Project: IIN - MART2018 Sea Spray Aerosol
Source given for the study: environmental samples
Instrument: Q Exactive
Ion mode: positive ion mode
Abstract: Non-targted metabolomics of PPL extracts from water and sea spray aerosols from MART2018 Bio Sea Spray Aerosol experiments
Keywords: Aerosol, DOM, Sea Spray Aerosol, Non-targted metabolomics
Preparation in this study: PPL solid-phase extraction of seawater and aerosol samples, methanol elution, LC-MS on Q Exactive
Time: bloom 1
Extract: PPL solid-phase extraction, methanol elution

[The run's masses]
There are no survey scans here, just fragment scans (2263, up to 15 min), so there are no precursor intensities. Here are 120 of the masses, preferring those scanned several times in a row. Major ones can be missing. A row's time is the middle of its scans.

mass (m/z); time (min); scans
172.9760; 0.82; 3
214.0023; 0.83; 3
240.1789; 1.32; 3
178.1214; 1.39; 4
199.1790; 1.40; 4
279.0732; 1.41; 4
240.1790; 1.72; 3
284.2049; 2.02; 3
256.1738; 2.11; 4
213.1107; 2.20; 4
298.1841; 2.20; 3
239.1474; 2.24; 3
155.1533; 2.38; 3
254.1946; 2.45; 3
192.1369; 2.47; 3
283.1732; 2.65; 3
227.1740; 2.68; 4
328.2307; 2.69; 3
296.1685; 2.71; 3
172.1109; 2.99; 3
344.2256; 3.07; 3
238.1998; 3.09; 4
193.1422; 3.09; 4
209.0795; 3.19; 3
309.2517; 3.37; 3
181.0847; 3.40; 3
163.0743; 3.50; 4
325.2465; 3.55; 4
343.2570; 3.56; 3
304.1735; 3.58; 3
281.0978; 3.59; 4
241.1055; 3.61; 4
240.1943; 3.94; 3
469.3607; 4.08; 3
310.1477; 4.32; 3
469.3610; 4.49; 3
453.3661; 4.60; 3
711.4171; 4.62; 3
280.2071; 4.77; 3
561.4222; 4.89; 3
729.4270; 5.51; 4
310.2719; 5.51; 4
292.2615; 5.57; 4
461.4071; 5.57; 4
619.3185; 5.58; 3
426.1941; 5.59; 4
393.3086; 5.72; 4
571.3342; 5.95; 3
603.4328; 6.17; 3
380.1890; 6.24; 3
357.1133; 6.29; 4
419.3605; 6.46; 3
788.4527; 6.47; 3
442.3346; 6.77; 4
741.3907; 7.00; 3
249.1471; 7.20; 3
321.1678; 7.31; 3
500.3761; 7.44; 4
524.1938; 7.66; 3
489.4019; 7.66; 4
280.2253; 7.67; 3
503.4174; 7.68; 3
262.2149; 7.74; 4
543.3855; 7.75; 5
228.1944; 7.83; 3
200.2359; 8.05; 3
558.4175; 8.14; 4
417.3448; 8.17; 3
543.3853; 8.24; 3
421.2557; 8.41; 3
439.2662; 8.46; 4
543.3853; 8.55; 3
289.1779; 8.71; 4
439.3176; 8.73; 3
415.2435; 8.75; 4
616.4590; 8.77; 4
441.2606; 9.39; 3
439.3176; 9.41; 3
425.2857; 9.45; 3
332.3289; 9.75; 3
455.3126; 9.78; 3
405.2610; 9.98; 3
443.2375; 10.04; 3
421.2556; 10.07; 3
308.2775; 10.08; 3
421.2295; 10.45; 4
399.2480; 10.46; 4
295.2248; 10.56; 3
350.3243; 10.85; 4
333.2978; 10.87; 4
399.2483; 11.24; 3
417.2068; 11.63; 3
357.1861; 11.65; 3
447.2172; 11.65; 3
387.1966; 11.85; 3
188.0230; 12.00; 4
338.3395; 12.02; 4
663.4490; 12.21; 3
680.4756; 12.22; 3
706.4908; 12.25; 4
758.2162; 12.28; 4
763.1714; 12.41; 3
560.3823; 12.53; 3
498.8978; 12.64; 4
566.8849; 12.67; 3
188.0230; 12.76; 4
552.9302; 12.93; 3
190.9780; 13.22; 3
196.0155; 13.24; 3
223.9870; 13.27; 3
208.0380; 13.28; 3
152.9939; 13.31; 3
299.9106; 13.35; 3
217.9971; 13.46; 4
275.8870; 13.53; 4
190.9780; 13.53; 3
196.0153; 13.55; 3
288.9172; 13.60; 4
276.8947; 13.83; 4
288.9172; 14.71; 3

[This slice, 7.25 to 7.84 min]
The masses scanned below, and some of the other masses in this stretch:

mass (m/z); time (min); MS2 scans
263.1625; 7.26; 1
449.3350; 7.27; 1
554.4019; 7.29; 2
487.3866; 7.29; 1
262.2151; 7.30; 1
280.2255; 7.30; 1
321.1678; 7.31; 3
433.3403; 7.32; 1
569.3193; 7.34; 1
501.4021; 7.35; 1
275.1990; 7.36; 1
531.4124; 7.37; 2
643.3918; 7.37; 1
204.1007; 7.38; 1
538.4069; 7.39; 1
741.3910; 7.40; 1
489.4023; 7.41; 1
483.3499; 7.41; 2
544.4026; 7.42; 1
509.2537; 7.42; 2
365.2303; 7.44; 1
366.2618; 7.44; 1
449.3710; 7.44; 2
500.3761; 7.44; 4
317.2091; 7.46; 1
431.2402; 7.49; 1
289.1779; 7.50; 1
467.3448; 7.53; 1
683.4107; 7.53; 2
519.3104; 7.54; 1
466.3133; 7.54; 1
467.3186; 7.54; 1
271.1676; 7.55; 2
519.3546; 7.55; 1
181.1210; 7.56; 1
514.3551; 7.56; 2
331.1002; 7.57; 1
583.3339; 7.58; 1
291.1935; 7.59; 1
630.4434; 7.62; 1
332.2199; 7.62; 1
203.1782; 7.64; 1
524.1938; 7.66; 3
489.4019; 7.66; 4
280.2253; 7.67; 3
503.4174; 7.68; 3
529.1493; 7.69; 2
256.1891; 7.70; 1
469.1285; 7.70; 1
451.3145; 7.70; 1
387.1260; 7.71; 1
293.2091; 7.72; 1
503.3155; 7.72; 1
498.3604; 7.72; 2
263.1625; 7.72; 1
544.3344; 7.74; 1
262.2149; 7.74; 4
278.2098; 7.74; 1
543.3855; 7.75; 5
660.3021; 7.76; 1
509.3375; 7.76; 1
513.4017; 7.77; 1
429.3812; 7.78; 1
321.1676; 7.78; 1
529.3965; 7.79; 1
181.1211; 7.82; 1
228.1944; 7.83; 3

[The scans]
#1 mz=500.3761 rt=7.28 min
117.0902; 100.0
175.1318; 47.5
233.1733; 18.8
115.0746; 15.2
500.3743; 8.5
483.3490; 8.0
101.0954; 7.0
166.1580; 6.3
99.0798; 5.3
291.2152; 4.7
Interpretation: [M+NH4]+ of C24H50O9, probably PPG (8), CC(O)COC(C)COC(C)COC(C)COC(C)COC(C)COC(C)COC(C)CO.
Assigned peaks:
500.3743: C24H54NO9+ precursor
483.3490: C24H51O9+ (loss of NH3)
233.1733: C12H25O4+
175.1318: C9H19O3+
166.1580: C11H20N+
117.0902: C6H13O2+
115.0746: C6H11O2+
101.0954: C6H13O+
99.0798: C6H11O+
Structure candidates for C24H50O9 [M+NH4]+, most likely first:
PPG (8), CC(O)COC(C)COC(C)COC(C)COC(C)COC(C)COC(C)COC(C)CO (75%)
OCCCOCCCOCCCOCCCOCCCOCCCOCCCOCCCO (5%)
CC(O)COC(C)COC(C)COC(C)COCC(C)OCC(C)OCC(C)OCC(C)O (4%)
not listed (16%)

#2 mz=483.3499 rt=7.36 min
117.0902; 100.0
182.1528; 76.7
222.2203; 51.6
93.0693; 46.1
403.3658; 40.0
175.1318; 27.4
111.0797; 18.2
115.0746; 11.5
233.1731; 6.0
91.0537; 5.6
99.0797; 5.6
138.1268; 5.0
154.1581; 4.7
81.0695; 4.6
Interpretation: Comes out with scan 1, and together they fit one molecule, C24H50O9, as [M+NH4]+ there and [M+H]+ here. Likely PPG (8), CC(O)COC(C)COC(C)COC(C)COC(C)COC(C)COC(C)COC(C)CO or a close isomer (C24H50O9, [M+H]+). Likely class: Organooxygen compounds.
Assigned peaks:
233.1731: C12H25O4+
175.1318: C9H19O3+
117.0902: C6H13O2+
115.0746: C6H11O2+
111.0797: C7H11O+
99.0797: C6H11O+
93.0693: C7H9+
91.0537: C7H7+
81.0695: C6H9+
Structure candidates for C24H50O9 [M+H]+, most likely first:
PPG (8), CC(O)COC(C)COC(C)COC(C)COC(C)COC(C)COC(C)COC(C)CO (31%)
not listed (69%)

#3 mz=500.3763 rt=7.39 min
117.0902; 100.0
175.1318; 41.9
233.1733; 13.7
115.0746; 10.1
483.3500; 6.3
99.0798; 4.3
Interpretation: [M+NH4]+ of C24H50O9, probably PPG (8), CC(O)COC(C)COC(C)COC(C)COC(C)COC(C)COC(C)COC(C)CO. Likely class: Organooxygen compounds.
Assigned peaks:
483.3500: C24H51O9+ (loss of NH3)
233.1733: C12H25O4+
175.1318: C9H19O3+
117.0902: C6H13O2+
115.0746: C6H11O2+
99.0798: C6H11O+
Structure candidates for C24H50O9 [M+NH4]+, most likely first:
PPG (8), CC(O)COC(C)COC(C)COC(C)COC(C)COC(C)COC(C)COC(C)CO (77%)
OCCCOCCCOCCCOCCCOCCCOCCCOCCCOCCCO (5%)
CC(O)COC(C)COC(C)COC(C)COCC(C)OCC(C)OCC(C)OCC(C)O (4%)
not listed (14%)

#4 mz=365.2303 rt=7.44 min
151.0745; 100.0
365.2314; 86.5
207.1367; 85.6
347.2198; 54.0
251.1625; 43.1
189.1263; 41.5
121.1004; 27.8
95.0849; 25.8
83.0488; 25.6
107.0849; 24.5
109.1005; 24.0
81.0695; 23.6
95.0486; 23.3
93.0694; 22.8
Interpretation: Ion formula probably C21H33O5+.
Assigned peaks:
365.2314: C21H33O5+ precursor
347.2198: C21H31O4+ (loss of H2O)
251.1625: C15H23O3+ (loss of C6H10O2)
207.1367: C13H19O2+ (loss of C8H14O3)
189.1263: C13H17O+ (loss of C8H16O4)
151.0745: C9H11O2+
121.1004: C9H13+
109.1005: C8H13+
107.0849: C8H11+
95.0849: C7H11+
95.0486: C6H7O+
93.0694: C7H9+
83.0488: C5H7O+
81.0695: C6H9+

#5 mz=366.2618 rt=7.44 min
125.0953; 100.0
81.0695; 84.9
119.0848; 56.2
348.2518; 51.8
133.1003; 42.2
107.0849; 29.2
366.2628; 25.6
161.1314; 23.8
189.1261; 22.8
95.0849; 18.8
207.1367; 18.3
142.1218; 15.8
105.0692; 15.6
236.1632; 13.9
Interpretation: C21H36NO4+; most likely C21H35NO4 as [M+H]+. No structure assigned.
Assigned peaks:
366.2628: C21H36NO4+ precursor
348.2518: C21H34NO3+ (loss of H2O)
236.1632: C14H22NO2+ (loss of C7H14O2)
207.1367: C13H19O2+ (loss of C8H17NO2)
189.1261: C13H17O+ (loss of C8H19NO3)
161.1314: C12H17+
142.1218: C8H16NO+
133.1003: C10H13+
125.0953: C8H13O+
119.0848: C9H11+
107.0849: C8H11+
105.0692: C8H9+
95.0849: C7H11+
81.0695: C6H9+

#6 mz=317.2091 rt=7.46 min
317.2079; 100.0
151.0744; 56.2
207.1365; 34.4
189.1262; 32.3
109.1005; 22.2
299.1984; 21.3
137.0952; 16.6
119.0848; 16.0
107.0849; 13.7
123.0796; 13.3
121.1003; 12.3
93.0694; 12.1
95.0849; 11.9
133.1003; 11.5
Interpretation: C20H29O3+; most likely C20H28O3 as [M+H]+. No structure assigned.
Assigned peaks:
317.2079: C20H29O3+ precursor
299.1984: C20H27O2+ (loss of H2O)
207.1365: C13H19O2+ (loss of C7H10O)
189.1262: C13H17O+ (loss of C7H12O2)
151.0744: C9H11O2+ (loss of C11H18O)
137.0952: C9H13O+ (loss of C11H16O2)
133.1003: C10H13+ (loss of C10H16O3)
123.0796: C8H11O+ (loss of C12H18O2)
121.1003: C9H13+ (loss of C11H16O3)
119.0848: C9H11+ (loss of C11H18O3)
109.1005: C8H13+
107.0849: C8H11+
95.0849: C7H11+
93.0694: C7H9+
Structure candidates for C20H28O3 [M+H]+, most likely first:
hydroxyretinoate, CC(C=CC1=C(C)C(O)CCC1(C)C)=CC=CC(C)=CC(=O)O (9%)
CC(C=CC1=C(C)C(=O)C(O)CC1(C)C)=CC=CC(C)=CCO (7%)
CC(C=CC=C(C)C=CC(=O)C1(C)CC(O)CC1(C)C)=CC=O (5%)
CC(C=CC=C(C)C=CC12OC1(C)CC(O)CC2(C)C)=CC=O (in silico) (3%)
not listed (76%)

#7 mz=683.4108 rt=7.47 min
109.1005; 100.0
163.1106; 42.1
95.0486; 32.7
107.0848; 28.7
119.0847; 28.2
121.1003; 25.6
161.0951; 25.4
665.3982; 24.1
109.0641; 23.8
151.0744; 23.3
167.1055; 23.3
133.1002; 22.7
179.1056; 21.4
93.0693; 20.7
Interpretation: Ion formula probably C40H59O9+. Another ion of the same compound would help confirm this.
Assigned peaks:
179.1056: C11H15O2+
167.1055: C10H15O2+
163.1106: C11H15O+
161.0951: C11H13O+
151.0744: C9H11O2+
133.1002: C10H13+
121.1003: C9H13+
119.0847: C9H11+
109.1005: C8H13+
109.0641: C7H9O+
107.0848: C8H11+
95.0486: C6H7O+
93.0693: C7H9+

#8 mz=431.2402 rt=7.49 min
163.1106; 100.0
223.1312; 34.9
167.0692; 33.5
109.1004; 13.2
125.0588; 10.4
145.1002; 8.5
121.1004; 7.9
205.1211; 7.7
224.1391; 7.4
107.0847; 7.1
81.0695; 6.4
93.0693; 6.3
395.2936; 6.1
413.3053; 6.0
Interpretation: Composition C25H35O6+; not identified further.
Assigned peaks:
223.1312: C13H19O3+
205.1211: C13H17O2+
167.0692: C9H11O3+
163.1106: C11H15O+
145.1002: C11H13+
125.0588: C7H9O2+
121.1004: C9H13+
109.1004: C8H13+
107.0847: C8H11+
93.0693: C7H9+
81.0695: C6H9+

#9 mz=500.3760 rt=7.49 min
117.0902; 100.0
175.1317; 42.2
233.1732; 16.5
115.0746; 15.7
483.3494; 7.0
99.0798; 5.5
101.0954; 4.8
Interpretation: [M+NH4]+ of C24H50O9, probably PPG (8), CC(O)COC(C)COC(C)COC(C)COC(C)COC(C)COC(C)COC(C)CO. Likely class: Organooxygen compounds.
Assigned peaks:
483.3494: C24H51O9+ (loss of NH3)
233.1732: C12H25O4+
175.1317: C9H19O3+
117.0902: C6H13O2+
115.0746: C6H11O2+
101.0954: C6H13O+
99.0798: C6H11O+
Structure candidates for C24H50O9 [M+NH4]+, most likely first:
PPG (8), CC(O)COC(C)COC(C)COC(C)COC(C)COC(C)COC(C)COC(C)CO (77%)
OCCCOCCCOCCCOCCCOCCCOCCCOCCCOCCCO (5%)
CC(O)COC(C)COC(C)COC(C)COCC(C)OCC(C)OCC(C)OCC(C)O (4%)
not listed (14%)

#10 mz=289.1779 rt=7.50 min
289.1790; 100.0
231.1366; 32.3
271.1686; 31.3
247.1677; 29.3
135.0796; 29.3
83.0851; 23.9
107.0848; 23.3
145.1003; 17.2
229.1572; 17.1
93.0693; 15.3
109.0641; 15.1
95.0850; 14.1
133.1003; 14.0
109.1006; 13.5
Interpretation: Composition C18H25O3+; not identified further.
Assigned peaks:
289.1790: C18H25O3+ precursor
247.1677: C16H23O2+ (loss of C2H2O)
231.1366: C15H19O2+ (loss of C3H6O)
229.1572: C16H21O+ (loss of C2H4O2)
145.1003: C11H13+ (loss of C7H12O3)
135.0796: C9H11O+ (loss of C9H14O2)
133.1003: C10H13+ (loss of C8H12O3)
109.1006: C8H13+ (loss of C10H12O3)
109.0641: C7H9O+ (loss of C11H16O2)
107.0848: C8H11+ (loss of C10H14O3)
95.0850: C7H11+ (loss of C11H14O3)
93.0693: C7H9+ (loss of C11H16O3)
83.0851: C6H11+

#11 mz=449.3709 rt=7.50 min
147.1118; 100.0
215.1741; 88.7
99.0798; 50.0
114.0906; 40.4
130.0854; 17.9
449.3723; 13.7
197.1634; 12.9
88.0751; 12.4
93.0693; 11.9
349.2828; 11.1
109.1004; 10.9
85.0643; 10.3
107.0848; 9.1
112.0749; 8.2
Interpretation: Composition C27H49N2O3+; not identified further.
Assigned peaks:
449.3723: C27H49N2O3+ precursor
349.2828: C21H37N2O2+ (loss of C6H12O)
215.1741: C11H23N2O2+
197.1634: C11H21N2O+
147.1118: C6H15N2O2+
130.0854: C6H12NO2+
114.0906: C6H12NO+
112.0749: C6H10NO+
109.1004: C8H13+
107.0848: C8H11+
99.0798: C6H11O+
93.0693: C7H9+
88.0751: C4H10NO+
85.0643: C5H9O+

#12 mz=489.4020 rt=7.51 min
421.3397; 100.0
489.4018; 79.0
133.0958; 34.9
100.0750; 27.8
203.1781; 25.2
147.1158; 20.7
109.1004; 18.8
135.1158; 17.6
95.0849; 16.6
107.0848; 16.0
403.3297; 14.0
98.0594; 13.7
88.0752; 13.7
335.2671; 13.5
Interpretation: Ion formula probably C30H53N2O3+.
Assigned peaks:
489.4018: C30H53N2O3+ precursor
421.3397: C25H45N2O3+ (loss of C5H8)
403.3297: C25H43N2O2+ (loss of C5H10O)
335.2671: C20H35N2O2+ (loss of C10H18O)
203.1781: C15H23+
147.1158: C11H15+
135.1158: C10H15+
133.0958: C5H13N2O2+
109.1004: C8H13+
107.0848: C8H11+
100.0750: C5H10NO+
98.0594: C5H8NO+
95.0849: C7H11+
88.0752: C4H10NO+

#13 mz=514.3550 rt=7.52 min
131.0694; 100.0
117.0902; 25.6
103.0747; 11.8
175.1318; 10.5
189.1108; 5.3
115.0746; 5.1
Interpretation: C24H52NO10+; most likely C24H48O10 as [M+NH4]+. No structure assigned. Likely class: Organooxygen compounds.
Assigned peaks:
189.1108: C9H17O4+
175.1318: C9H19O3+
131.0694: C6H11O3+
117.0902: C6H13O2+
115.0746: C6H11O2+
103.0747: C5H11O2+
Structure candidates for C24H48O10 [M+NH4]+, most likely first:
CC(O)COC(C)COC(C)COC(C)COC(C)COC(C)COC(C)COC(C)C(=O)O (in silico) (13%)
CC(O)COC(C)COC(C)COC(C)COC(C)COC(C)COC(C)COCCC(=O)O (10%)
CC(O)COC(C)COC(C)COC(C)C(=O)OC(C)COC(C)COC(C)COC(C)CO (4%)
not listed (73%)

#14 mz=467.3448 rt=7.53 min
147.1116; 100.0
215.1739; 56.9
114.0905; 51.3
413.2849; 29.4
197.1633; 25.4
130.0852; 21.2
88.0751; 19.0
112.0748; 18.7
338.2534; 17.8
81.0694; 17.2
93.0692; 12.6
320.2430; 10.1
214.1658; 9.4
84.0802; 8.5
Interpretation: C26H47N2O5+; most likely C26H46N2O5 as [M+H]+. No structure assigned.
Assigned peaks:
338.2534: C19H34N2O3+•
320.2430: C19H32N2O2+•
215.1739: C11H23N2O2+
197.1633: C11H21N2O+
147.1116: C6H15N2O2+
130.0852: C6H12NO2+
114.0905: C6H12NO+
112.0748: C6H10NO+
93.0692: C7H9+
88.0751: C4H10NO+
84.0802: C5H10N+
81.0694: C6H9+

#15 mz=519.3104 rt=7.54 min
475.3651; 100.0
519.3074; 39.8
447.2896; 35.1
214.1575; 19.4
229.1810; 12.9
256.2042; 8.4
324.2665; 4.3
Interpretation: Elutes with scan 13, and together they fit one molecule, C24H48O10, as [M+NH4]+ there and [M+Na]+ here. So this ion is probably C24H48NaO10+.

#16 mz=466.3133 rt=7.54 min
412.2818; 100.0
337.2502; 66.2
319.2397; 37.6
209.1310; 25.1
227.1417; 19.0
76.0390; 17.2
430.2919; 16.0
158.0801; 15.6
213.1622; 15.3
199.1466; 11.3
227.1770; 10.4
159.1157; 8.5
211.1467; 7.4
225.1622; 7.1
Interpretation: C26H43NO6, seen as [M+H]+. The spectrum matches glycocholic acid, CC(CCC(=O)NCC(=O)O)C1CCC2C3C(O)CC4CC(O)CCC4(C)C3CC(O)C12C (MSI level 2).
Assigned peaks:
430.2919: C26H40NO4+ (loss of 2 H2O)
412.2818: C26H38NO3+ (loss of 3 H2O)
337.2502: C24H33O+
319.2397: C24H31+
227.1770: C17H23+
227.1417: C16H19O+
225.1622: C17H21+
213.1622: C16H21+
211.1467: C16H19+
209.1310: C16H17+
199.1466: C15H19+
159.1157: C12H15+
158.0801: C7H12NO3+
76.0390: C2H6NO2+

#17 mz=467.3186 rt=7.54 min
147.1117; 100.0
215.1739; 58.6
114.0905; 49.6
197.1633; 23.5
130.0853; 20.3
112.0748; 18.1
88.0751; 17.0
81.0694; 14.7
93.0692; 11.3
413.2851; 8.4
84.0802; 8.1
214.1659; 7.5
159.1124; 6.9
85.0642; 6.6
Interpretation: Small ions: 147.1117 C6H15N2O2+, 130.0853 C6H12NO2+, 114.0905 C6H12NO+, 112.0748 C6H10NO+, 93.0692 C7H9+, 88.0751 C4H10NO+, 85.0642 C5H9O+, 84.0802 C5H10N+, 81.0694 C6H9+.

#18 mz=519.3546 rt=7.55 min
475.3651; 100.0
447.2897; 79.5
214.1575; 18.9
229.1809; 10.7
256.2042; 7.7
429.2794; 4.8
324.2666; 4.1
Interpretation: Ion formula probably C33H47N2O3+.
Assigned peaks:
475.3651: C32H47N2O+ (loss of CO2)
447.2897: C33H37N+•
324.2666: C23H34N+ (loss of C10H13NO3)
256.2042: C18H26N+
229.1809: C16H23N+•
214.1575: C15H20N+

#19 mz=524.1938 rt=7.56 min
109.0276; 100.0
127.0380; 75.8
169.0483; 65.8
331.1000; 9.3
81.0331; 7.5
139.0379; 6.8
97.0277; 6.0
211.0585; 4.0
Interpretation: Tentatively CC(=O)OCC(COC(C)=O)OC1OC(COC(C)=O)C(OC(C)=O)C(OC(C)=O)C1OC(C)=O or a related isomer (C21H30O14, [M+NH4]+). Likely class: Carboxylic acids and derivatives.
Assigned peaks:
331.1000: C14H19O9+ (loss of C7H15NO5)
211.0585: C10H11O5+
169.0483: C8H9O4+
139.0379: C7H7O3+
127.0380: C6H7O3+
109.0276: C6H5O2+
97.0277: C5H5O2+
81.0331: C5H5O+
Structure candidates for C21H30O14 [M+NH4]+, most likely first:
CC(=O)OCC(COC(C)=O)OC1OC(COC(C)=O)C(OC(C)=O)C(OC(C)=O)C1OC(C)=O (24%)
CC(=O)OCC(COC1OC(COC(C)=O)C(OC(C)=O)C(OC(C)=O)C1OC(C)=O)OC(C)=O (12%)
not listed (64%)

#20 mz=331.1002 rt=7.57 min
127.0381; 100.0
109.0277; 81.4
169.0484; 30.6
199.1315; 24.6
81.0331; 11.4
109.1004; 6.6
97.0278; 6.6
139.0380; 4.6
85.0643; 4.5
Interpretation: Composition C14H19O9+; not identified further. Likely class: Carboxylic acids and derivatives.
Assigned peaks:
199.1315: C11H19O3+ (loss of C3O6)
169.0484: C8H9O4+ (loss of C6H10O5)
139.0380: C7H7O3+ (loss of C7H12O6)
127.0381: C6H7O3+
109.1004: C8H13+
109.0277: C6H5O2+
97.0278: C5H5O2+
85.0643: C5H9O+
81.0331: C5H5O+
Structure candidates for C14H20O10 [M+H-H2O]+, most likely first:
CC(=O)OCC1OC(O)C(OC(C)=O)C(OC(C)=O)C1OC(C)=O (18%)
not listed (82%)

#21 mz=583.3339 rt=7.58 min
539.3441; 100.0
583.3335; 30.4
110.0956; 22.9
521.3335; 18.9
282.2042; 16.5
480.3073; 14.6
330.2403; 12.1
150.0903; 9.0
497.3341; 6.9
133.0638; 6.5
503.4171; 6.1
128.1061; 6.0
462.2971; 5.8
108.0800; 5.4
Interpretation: C33H47N2O7+; most likely C33H46N2O7 as [M+H]+. No structure assigned.
Assigned peaks:
583.3335: C33H47N2O7+ precursor
539.3441: C32H47N2O5+ (loss of CO2)
521.3335: C32H45N2O4+ (loss of CH2O3)
497.3341: C30H45N2O4+ (loss of C3H2O3)
480.3073: C30H42NO4+ (loss of C3H5NO3)
462.2971: C30H40NO3+ (loss of C3H7NO4)
330.2403: C21H32NO2+
282.2042: C16H28NO3+
150.0903: C9H12NO+
133.0638: C9H9O+
128.1061: C7H14NO+
110.0956: C7H12N+
108.0800: C7H10N+

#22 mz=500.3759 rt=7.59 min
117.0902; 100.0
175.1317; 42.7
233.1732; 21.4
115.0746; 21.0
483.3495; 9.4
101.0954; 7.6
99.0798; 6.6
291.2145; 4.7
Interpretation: [M+NH4]+ of C24H50O9, probably PPG (8), CC(O)COC(C)COC(C)COC(C)COC(C)COC(C)COC(C)COC(C)CO. Likely class: Organooxygen compounds.
Assigned peaks:
483.3495: C24H51O9+ (loss of NH3)
233.1732: C12H25O4+
175.1317: C9H19O3+
117.0902: C6H13O2+
115.0746: C6H11O2+
101.0954: C6H13O+
99.0798: C6H11O+
Structure candidates for C24H50O9 [M+NH4]+, most likely first:
PPG (8), CC(O)COC(C)COC(C)COC(C)COC(C)COC(C)COC(C)COC(C)CO (77%)
OCCCOCCCOCCCOCCCOCCCOCCCOCCCOCCCO (5%)
CC(O)COC(C)COC(C)COC(C)COCC(C)OCC(C)OCC(C)OCC(C)O (4%)
not listed (14%)

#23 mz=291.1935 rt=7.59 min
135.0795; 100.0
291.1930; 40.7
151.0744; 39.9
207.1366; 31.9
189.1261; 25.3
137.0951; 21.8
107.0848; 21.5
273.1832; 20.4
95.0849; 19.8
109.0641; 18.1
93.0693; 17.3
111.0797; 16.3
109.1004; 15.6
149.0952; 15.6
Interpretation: C18H27O3+; most likely C18H26O3 as [M+H]+. No structure assigned.
Assigned peaks:
291.1930: C18H27O3+ precursor
273.1832: C18H25O2+ (loss of H2O)
207.1366: C13H19O2+ (loss of C5H8O)
189.1261: C13H17O+ (loss of C5H10O2)
151.0744: C9H11O2+ (loss of C9H16O)
149.0952: C10H13O+ (loss of C8H14O2)
137.0951: C9H13O+ (loss of C9H14O2)
135.0795: C9H11O+ (loss of C9H16O2)
111.0797: C7H11O+ (loss of C11H16O2)
109.1004: C8H13+ (loss of C10H14O3)
109.0641: C7H9O+ (loss of C11H18O2)
107.0848: C8H11+ (loss of C10H16O3)
95.0849: C7H11+ (loss of C11H16O3)
93.0693: C7H9+ (loss of C11H18O3)
Structure candidates for C18H26O3 [M+H]+, most likely first:
15,16-bisnor-13-oxo-8(17),11Elabdadien-19-oic acid, C=C1CCC2C(C)(C(=O)O)CCCC2(C)C1C=CC(C)=O (9%)
CC(=O)C=CC=C(C)C=CC12OC1(C)CC(O)CC2(C)C (in silico) (4%)
not listed (87%)

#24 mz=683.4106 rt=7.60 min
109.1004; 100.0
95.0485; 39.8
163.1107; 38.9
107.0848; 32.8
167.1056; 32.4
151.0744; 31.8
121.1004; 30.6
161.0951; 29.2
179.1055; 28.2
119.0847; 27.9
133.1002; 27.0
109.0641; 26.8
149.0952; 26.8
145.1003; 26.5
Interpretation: Formula candidates: C40H59O9+ 0.82. If right, neutral C40H58O9, [M+H]+. If C40H59O9+: assigned product ions: 179.1055 C11H15O2+, 167.1056 C10H15O2+, 163.1107 C11H15O+, 161.0951 C11H13O+, 151.0744 C9H11O2+, 149.0952 C10H13O+, 145.1003 C11H13+, 133.1002 C10H13+, 121.1004 C9H13+, 119.0847 C9H11+, 109.1004 C8H13+, 109.0641 C7H9O+, 107.0848 C8H11+, 95.0485 C6H7O+.

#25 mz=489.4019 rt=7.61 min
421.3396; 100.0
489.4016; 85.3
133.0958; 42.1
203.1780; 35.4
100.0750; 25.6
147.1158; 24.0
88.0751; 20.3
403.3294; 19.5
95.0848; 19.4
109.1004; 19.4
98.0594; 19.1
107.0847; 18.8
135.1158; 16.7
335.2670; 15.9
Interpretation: Ion formula probably C30H53N2O3+.
Assigned peaks:
489.4016: C30H53N2O3+ precursor
421.3396: C25H45N2O3+ (loss of C5H8)
403.3294: C25H43N2O2+ (loss of C5H10O)
335.2670: C20H35N2O2+ (loss of C10H18O)
203.1780: C15H23+
147.1158: C11H15+
135.1158: C10H15+
133.0958: C5H13N2O2+
109.1004: C8H13+
107.0847: C8H11+
100.0750: C5H10NO+
98.0594: C5H8NO+
95.0848: C7H11+
88.0751: C4H10NO+

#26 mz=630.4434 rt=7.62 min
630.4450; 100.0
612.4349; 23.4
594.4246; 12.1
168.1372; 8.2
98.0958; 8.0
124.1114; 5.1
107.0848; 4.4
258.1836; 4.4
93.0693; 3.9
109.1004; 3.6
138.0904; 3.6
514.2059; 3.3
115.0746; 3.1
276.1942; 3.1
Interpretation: C36H60N3O6+; most likely C36H59N3O6 as [M+H]+. No structure assigned.
Assigned peaks:
630.4450: C36H60N3O6+ precursor
612.4349: C36H58N3O5+ (loss of H2O)
276.1942: C17H26NO2+
258.1836: C17H24NO+
168.1372: C10H18NO+
138.0904: C8H12NO+
124.1114: C8H14N+
115.0746: C6H11O2+
109.1004: C8H13+
107.0848: C8H11+
98.0958: C6H12N+
93.0693: C7H9+

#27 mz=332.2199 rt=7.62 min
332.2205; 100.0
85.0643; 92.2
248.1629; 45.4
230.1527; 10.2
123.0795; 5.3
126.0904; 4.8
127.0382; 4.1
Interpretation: Composition C20H30NO3+; not identified further.
Assigned peaks:
332.2205: C20H30NO3+ precursor
248.1629: C15H22NO2+ (loss of C5H8O)
230.1527: C15H20NO+ (loss of C5H10O2)
127.0382: C6H7O3+
126.0904: C7H12NO+
123.0795: C8H11O+
85.0643: C5H9O+

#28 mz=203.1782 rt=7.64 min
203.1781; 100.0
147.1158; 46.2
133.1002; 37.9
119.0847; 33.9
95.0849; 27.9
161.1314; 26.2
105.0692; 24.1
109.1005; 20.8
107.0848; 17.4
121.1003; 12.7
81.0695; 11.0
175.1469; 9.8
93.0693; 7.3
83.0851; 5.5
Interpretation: Composition C15H23+; not identified further.
Assigned peaks:
203.1781: C15H23+ precursor
175.1469: C13H19+ (loss of C2H4)
161.1314: C12H17+ (loss of C3H6)
147.1158: C11H15+ (loss of C4H8)
133.1002: C10H13+ (loss of C5H10)
121.1003: C9H13+ (loss of C6H10)
119.0847: C9H11+ (loss of C6H12)
109.1005: C8H13+ (loss of C7H10)
107.0848: C8H11+ (loss of C7H12)
105.0692: C8H9+ (loss of C7H14)
95.0849: C7H11+ (loss of C8H12)
93.0693: C7H9+ (loss of C8H14)
83.0851: C6H11+ (loss of C9H12)
81.0695: C6H9+ (loss of C9H14)

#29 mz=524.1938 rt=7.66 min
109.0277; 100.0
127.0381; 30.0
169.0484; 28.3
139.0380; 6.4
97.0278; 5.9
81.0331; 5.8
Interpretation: Tentatively CC(=O)OCC(COC(C)=O)OC1OC(COC(C)=O)C(OC(C)=O)C(OC(C)=O)C1OC(C)=O or a related isomer (C21H30O14, [M+NH4]+).
Assigned peaks:
169.0484: C8H9O4+
139.0380: C7H7O3+
127.0381: C6H7O3+
109.0277: C6H5O2+
97.0278: C5H5O2+
81.0331: C5H5O+
Structure candidates for C21H30O14 [M+NH4]+, most likely first:
CC(=O)OCC(COC(C)=O)OC1OC(COC(C)=O)C(OC(C)=O)C(OC(C)=O)C1OC(C)=O (24%)
CC(=O)OCC(COC1OC(COC(C)=O)C(OC(C)=O)C(OC(C)=O)C1OC(C)=O)OC(C)=O (12%)
not listed (64%)

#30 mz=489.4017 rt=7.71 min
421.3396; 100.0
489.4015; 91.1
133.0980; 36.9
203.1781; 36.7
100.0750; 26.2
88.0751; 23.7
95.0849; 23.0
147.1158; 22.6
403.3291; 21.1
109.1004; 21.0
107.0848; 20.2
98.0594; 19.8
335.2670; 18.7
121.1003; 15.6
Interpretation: Ion formula probably C30H53N2O3+.
Assigned peaks:
489.4015: C30H53N2O3+ precursor
421.3396: C25H45N2O3+ (loss of C5H8)
403.3291: C25H43N2O2+ (loss of C5H10O)
335.2670: C20H35N2O2+ (loss of C10H18O)
203.1781: C15H23+
147.1158: C11H15+
121.1003: C9H13+
109.1004: C8H13+
107.0848: C8H11+
100.0750: C5H10NO+
98.0594: C5H8NO+
95.0849: C7H11+
88.0751: C4H10NO+

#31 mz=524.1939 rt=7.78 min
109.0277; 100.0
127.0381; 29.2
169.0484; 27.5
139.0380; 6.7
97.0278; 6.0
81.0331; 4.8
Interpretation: Tentatively CC(=O)OCC(COC(C)=O)OC1OC(COC(C)=O)C(OC(C)=O)C(OC(C)=O)C1OC(C)=O or a related isomer (C21H30O14, [M+NH4]+). Likely class: Carboxylic acids and derivatives.
Assigned peaks:
169.0484: C8H9O4+
139.0380: C7H7O3+
127.0381: C6H7O3+
109.0277: C6H5O2+
97.0278: C5H5O2+
81.0331: C5H5O+
Structure candidates for C21H30O14 [M+NH4]+, most likely first:
CC(=O)OCC(COC(C)=O)OC1OC(COC(C)=O)C(OC(C)=O)C(OC(C)=O)C1OC(C)=O (24%)
CC(=O)OCC(COC1OC(COC(C)=O)C(OC(C)=O)C(OC(C)=O)C1OC(C)=O)OC(C)=O (12%)
not listed (64%)

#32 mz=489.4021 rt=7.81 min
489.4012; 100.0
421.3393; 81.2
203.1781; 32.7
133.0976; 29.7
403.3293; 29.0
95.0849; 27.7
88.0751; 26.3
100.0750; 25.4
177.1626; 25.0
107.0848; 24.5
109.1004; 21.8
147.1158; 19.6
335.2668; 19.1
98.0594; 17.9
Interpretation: Ion formula probably C30H53N2O3+.
Assigned peaks:
489.4012: C30H53N2O3+ precursor
421.3393: C25H45N2O3+ (loss of C5H8)
403.3293: C25H43N2O2+ (loss of C5H10O)
335.2668: C20H35N2O2+ (loss of C10H18O)
203.1781: C15H23+
177.1626: C13H21+
147.1158: C11H15+
109.1004: C8H13+
107.0848: C8H11+
100.0750: C5H10NO+
98.0594: C5H8NO+
95.0849: C7H11+
88.0751: C4H10NO+

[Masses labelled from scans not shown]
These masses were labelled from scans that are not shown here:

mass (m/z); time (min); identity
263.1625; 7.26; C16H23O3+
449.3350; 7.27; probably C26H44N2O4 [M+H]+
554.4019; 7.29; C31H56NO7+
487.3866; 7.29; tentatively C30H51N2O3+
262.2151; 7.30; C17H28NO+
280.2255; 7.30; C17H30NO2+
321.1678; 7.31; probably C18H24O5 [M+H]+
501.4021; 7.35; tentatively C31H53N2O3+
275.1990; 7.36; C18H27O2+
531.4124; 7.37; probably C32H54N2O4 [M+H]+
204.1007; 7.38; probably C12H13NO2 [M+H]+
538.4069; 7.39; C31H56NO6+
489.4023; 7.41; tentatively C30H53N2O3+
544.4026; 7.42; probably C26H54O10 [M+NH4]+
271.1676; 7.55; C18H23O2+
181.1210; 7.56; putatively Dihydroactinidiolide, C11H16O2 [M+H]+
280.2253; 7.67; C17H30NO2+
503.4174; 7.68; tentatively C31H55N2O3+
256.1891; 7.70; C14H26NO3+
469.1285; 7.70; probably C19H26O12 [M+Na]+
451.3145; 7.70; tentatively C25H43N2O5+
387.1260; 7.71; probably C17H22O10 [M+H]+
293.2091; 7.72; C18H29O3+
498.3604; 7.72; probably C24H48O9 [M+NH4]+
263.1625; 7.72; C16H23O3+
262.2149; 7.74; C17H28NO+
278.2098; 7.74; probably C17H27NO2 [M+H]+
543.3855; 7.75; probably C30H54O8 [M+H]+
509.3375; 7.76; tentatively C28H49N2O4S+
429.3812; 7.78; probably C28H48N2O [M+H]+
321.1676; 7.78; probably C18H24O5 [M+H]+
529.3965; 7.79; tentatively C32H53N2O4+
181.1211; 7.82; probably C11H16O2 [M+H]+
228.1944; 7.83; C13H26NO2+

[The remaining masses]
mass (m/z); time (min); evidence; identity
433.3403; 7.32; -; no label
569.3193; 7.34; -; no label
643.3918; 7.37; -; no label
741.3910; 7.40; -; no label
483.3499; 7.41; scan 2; likely PPG (8) or an isomer, C24H50O9 [M+H]+, usually a lab contaminant
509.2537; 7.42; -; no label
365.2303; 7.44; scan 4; tentatively C21H33O5+
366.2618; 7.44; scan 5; probably C21H35NO4 [M+H]+
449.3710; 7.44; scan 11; C27H49N2O3+
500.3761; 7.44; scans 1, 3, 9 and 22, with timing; probably [M+NH4]+ of the molecule that gives 483.3499 (likely PPG (8) or an isomer), usually a lab contaminant
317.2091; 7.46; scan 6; probably C20H28O3 [M+H]+
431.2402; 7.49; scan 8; C25H35O6+
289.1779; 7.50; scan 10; C18H25O3+
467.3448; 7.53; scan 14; probably C26H46N2O5 [M+H]+
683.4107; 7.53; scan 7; tentatively C40H59O9+
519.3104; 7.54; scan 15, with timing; probably [M+Na]+ of the molecule that gives 514.3551 (C24H48O10)
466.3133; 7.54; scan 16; putatively glycocholic acid, C26H43NO6 [M+H]+
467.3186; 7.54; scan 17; no label
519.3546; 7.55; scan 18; tentatively C33H47N2O3+
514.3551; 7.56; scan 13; probably C24H48O10 [M+NH4]+
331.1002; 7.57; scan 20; C14H19O9+
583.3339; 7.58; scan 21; probably C33H46N2O7 [M+H]+
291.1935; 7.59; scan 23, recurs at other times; probably C18H26O3 [M+H]+ (perhaps background, or a peak's tail)
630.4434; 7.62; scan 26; probably C36H59N3O6 [M+H]+
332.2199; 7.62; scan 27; C20H30NO3+
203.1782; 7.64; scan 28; C15H23+
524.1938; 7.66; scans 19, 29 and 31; tentatively CC(=O)OCC(COC(C)=O)OC1OC(COC(C)=O)C(OC(C)=O)C(OC(C)=O)C1OC(C)=O or an isomer, C21H30O14 [M+NH4]+
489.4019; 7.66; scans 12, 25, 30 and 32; tentatively C30H53N2O3+
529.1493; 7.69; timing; probably [M+Na]+ of the molecule that gives 524.1938 (C21H30O14)
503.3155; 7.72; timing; probably [M+Na]+ of the molecule that gives 498.3604 (C24H48O9)
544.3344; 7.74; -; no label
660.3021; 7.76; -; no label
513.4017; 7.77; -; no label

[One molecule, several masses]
- At 7.41 min, 2 masses probably come from one molecule, likely PPG (8) or an isomer (C24H50O9), usually a lab contaminant: 483.3499 [M+H]+ and 500.3761 [M+NH4]+.
- At 7.56 min, 2 masses probably come from one molecule, C24H48O10: 514.3551 [M+NH4]+ and 519.3104 [M+Na]+.
- At 7.66 min, 2 masses probably come from one molecule, tentatively CC(=O)OCC(COC(C)=O)OC1OC(COC(C)=O)C(OC(C)=O)C(OC(C)=O)C1OC(C)=O or an isomer (C21H30O14): 524.1938 [M+NH4]+ and 529.1493 [M+Na]+.
- At 7.72 min, 2 masses probably come from one molecule, C24H48O9: 498.3604 [M+NH4]+ and 503.3155 [M+Na]+.